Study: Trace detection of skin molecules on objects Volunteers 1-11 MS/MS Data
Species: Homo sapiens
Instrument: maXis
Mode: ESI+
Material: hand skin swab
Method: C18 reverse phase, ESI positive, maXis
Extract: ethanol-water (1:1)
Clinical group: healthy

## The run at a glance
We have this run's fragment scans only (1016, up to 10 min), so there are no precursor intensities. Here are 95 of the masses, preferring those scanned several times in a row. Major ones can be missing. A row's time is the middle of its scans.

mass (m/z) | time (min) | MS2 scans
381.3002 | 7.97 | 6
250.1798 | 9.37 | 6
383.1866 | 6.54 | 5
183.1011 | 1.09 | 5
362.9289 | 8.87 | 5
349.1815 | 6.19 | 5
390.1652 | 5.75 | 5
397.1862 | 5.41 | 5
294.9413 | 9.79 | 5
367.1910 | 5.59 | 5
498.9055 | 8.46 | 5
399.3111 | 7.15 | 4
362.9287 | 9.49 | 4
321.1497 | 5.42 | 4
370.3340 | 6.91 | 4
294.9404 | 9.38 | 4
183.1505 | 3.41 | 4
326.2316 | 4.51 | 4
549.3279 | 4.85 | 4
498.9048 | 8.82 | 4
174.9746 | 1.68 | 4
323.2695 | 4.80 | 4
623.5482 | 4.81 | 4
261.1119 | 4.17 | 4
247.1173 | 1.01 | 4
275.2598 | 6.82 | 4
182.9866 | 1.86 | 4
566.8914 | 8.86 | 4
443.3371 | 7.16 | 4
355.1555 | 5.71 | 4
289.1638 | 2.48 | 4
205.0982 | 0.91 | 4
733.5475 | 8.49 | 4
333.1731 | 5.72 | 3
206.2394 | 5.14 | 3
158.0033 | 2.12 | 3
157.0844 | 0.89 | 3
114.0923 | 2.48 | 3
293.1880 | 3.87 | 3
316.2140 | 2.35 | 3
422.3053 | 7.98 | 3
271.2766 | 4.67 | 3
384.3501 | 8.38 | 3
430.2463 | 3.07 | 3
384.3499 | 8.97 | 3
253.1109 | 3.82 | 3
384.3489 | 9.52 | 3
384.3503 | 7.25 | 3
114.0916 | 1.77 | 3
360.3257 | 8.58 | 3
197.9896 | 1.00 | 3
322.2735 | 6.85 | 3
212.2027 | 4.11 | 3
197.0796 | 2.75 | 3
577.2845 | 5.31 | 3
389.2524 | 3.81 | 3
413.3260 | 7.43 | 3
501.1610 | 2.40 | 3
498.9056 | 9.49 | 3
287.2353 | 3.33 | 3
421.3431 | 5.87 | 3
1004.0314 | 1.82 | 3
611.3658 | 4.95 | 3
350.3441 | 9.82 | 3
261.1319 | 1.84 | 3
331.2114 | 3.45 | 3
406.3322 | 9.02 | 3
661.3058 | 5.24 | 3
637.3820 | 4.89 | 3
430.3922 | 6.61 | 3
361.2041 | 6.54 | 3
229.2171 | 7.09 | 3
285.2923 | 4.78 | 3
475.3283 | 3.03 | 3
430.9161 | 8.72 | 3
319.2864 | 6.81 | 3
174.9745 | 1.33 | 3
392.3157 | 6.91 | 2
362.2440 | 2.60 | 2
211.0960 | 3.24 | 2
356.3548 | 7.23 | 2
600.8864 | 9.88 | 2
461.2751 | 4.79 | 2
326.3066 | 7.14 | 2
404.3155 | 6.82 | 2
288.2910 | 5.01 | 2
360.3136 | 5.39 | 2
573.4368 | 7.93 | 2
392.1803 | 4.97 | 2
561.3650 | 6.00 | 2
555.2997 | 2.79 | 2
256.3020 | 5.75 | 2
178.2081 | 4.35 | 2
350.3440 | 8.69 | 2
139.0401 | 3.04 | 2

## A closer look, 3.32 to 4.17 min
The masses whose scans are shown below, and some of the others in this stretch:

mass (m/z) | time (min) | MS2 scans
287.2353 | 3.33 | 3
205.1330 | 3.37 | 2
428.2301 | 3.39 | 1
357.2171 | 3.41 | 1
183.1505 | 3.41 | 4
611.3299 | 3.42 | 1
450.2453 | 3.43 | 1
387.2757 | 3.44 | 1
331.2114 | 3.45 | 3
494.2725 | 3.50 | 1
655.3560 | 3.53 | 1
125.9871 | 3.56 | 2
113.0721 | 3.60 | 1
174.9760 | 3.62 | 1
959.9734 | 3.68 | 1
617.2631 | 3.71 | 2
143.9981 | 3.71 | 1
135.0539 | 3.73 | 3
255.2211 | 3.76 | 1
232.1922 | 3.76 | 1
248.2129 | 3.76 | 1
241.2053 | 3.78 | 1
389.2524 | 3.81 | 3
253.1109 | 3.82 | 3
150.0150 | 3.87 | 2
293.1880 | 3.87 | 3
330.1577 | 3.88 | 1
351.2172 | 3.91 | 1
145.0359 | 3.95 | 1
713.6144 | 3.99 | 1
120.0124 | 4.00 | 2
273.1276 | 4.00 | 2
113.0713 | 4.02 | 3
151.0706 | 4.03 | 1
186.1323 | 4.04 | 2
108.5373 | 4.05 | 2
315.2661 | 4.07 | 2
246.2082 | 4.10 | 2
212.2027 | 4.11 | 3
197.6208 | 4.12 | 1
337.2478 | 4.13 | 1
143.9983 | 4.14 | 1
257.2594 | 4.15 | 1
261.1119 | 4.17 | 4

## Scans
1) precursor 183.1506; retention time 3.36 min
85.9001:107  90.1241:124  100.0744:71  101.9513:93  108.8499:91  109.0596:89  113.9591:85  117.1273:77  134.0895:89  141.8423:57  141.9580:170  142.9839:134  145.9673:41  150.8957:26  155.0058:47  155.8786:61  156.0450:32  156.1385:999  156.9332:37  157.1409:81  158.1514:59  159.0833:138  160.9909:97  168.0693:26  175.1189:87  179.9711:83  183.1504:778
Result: Tentative composition C10H19N2O+.
Assigned peaks:
183.1504: C10H19N2O+ precursor
156.1385: C9H18NO+
117.1273: C7H17O+

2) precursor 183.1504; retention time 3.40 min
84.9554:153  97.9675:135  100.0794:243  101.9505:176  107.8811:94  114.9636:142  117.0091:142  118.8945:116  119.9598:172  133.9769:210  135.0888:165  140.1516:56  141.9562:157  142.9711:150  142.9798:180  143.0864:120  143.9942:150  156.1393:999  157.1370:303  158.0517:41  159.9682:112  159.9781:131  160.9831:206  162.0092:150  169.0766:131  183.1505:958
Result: Tentative composition C10H19N2O+. Some main peaks are unassigned, so the spectrum may be mixed.

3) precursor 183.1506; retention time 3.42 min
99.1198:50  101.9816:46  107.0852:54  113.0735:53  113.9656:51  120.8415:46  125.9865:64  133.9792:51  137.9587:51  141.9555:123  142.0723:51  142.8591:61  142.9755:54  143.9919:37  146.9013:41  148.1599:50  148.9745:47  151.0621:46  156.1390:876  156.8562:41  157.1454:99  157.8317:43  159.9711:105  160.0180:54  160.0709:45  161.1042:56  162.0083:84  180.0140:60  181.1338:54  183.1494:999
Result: Tentative composition C10H19N2O+.
Assigned peaks:
183.1494: C10H19N2O+ precursor
156.1390: C9H18NO+
107.0852: C8H11+

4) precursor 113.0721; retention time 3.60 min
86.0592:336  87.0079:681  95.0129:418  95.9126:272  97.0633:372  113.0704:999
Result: Tentative composition C5H9N2O+.

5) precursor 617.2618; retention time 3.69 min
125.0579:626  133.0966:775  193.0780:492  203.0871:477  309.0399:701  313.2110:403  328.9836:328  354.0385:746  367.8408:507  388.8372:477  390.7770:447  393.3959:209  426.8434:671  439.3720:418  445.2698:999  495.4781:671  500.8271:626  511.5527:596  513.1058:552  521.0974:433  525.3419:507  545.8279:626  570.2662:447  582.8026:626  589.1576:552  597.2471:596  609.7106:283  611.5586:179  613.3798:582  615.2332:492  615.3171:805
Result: Neutral losses: HF to 597.2471.

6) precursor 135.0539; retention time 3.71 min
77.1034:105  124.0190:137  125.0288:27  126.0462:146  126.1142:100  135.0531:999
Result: Tentative composition C5H8N2NaO+. Another ion of the same compound would help confirm this.

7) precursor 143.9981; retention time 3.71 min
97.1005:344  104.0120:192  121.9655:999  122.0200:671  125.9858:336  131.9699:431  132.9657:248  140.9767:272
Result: Neutral losses: H2O to 125.9858.

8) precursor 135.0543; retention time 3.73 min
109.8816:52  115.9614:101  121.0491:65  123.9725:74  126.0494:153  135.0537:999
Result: Tentative composition C5H8N2NaO+. Another ion of the same compound would help confirm this.

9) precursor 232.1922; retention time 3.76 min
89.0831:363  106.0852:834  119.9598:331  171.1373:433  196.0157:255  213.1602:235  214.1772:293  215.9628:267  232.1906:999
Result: Tentatively N,N-bis(2-hydroxyethyl)octanamide, CCCCCCCC(=O)N(CCO)CCO (C12H25NO3, [M+H]+).
Assigned peaks:
232.1906: C12H26NO3+ precursor
171.1373: C10H19O2+
106.0852: C4H12NO2+
Structure candidates for C12H25NO3 [M+H]+, most likely first:
N,N-bis(2-hydroxyethyl)octanamide, CCCCCCCC(=O)N(CCO)CCO: 0.63
something else: 0.37

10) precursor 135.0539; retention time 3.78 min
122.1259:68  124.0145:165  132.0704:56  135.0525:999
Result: Tentative composition C5H8N2NaO+. Another ion of the same compound would help confirm this.

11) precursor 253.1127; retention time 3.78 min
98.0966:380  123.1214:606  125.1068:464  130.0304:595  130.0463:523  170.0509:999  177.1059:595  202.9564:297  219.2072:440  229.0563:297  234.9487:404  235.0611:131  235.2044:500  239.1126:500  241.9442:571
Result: No confident match or formula.

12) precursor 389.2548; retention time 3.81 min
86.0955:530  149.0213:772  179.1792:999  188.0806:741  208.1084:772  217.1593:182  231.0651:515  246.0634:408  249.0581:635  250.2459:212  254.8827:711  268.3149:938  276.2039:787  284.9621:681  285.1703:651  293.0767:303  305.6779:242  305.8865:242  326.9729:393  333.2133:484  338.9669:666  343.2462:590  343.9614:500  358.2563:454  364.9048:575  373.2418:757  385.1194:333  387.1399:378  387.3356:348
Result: Neutral losses: CH2O2 to 343.2462.

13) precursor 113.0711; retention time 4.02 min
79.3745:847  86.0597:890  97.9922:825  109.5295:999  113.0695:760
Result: Tentative composition C5H9N2O+. A better scan would help confirm this. Some main peaks are unassigned, so the spectrum may be mixed.

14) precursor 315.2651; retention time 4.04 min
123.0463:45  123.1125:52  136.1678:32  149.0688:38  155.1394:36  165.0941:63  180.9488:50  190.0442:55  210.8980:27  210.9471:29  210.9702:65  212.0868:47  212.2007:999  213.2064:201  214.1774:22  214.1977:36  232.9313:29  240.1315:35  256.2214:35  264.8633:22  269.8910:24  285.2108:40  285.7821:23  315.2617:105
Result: Tentative composition C17H35N2O3+. A better scan would help confirm this.
Assigned peaks:
315.2617: C17H35N2O3+ precursor
212.2007: C13H26NO+
Structure candidates for C17H34N2O3 [M+H]+, most likely first:
2-[3-(decanoylamino)propyl-dimethylazaniumyl]acetate, CCCCCCCCCC(=O)NCCC[N+](C)(C)CC(=O)[O-]: 0.42
something else: 0.58

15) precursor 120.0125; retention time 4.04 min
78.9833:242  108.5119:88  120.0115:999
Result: Likely inorganic or metal-containing ion. A better scan would help confirm this.

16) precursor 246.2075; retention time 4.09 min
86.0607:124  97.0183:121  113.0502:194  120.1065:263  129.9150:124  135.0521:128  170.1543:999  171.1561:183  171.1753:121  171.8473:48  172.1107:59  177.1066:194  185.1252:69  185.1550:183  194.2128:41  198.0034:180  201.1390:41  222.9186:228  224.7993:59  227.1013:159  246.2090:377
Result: Tentative composition C13H28NO3+. A better scan would help confirm this.

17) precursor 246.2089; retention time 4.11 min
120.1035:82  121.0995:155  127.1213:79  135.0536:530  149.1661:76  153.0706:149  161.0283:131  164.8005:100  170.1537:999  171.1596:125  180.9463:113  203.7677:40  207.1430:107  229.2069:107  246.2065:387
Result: Tentative composition C13H28NO3+. Some main peaks are unassigned, so the spectrum may be mixed.

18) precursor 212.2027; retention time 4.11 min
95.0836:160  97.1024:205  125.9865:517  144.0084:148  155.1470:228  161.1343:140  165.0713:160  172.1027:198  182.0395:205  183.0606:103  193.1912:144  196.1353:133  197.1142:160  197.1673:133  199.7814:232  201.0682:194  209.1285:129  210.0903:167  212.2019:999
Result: Tentative composition C13H26NO+. Some main peaks are unassigned, so the spectrum may be mixed.

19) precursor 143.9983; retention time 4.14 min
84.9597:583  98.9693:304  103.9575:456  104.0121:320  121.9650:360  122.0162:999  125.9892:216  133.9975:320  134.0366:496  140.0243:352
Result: Likely inorganic or metal-containing ion. A better scan would help confirm this.

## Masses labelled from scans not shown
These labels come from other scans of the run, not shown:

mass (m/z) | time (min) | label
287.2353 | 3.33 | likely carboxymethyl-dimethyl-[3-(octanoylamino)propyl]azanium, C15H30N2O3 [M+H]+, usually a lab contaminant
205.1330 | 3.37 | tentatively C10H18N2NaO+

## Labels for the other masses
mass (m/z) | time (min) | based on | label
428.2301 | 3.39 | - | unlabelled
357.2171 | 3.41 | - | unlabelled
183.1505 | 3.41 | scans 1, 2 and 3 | tentatively C10H19N2O+
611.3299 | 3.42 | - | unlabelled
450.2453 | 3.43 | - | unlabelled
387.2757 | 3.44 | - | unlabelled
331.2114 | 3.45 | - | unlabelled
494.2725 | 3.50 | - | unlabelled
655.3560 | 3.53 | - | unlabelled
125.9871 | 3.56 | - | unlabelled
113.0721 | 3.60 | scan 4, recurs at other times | tentatively C5H9N2O+ (perhaps background, or a peak's tail)
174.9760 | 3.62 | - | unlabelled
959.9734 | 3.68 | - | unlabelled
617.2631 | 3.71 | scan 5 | unlabelled
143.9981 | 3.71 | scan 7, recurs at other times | unlabelled (perhaps background, or a peak's tail)
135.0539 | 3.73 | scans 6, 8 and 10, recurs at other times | tentatively C5H8N2NaO+ (perhaps background, or a peak's tail)
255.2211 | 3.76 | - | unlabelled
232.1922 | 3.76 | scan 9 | tentatively N,N-bis(2-hydroxyethyl)octanamide, C12H25NO3 [M+H]+, usually a lab contaminant
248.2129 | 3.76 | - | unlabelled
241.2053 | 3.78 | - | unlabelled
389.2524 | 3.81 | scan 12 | unlabelled
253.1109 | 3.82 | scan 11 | unlabelled
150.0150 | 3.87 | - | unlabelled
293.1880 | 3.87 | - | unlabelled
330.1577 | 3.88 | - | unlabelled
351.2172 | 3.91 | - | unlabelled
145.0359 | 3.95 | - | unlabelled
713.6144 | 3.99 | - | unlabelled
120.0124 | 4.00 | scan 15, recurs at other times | probably an inorganic or metal-containing ion (perhaps background, or a peak's tail)
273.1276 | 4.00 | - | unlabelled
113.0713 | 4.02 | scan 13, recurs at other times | tentatively C5H9N2O+ (the spectrum may be mixed) (perhaps background, or a peak's tail)
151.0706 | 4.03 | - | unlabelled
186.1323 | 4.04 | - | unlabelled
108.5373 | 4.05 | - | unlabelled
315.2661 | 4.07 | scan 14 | tentatively C17H35N2O3+
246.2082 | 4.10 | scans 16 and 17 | tentatively C13H28NO3+
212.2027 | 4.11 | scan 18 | tentatively C13H26NO+ (the spectrum may be mixed)
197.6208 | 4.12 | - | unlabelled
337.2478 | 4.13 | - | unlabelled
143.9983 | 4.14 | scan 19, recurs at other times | probably an inorganic or metal-containing ion (perhaps background, or a peak's tail)
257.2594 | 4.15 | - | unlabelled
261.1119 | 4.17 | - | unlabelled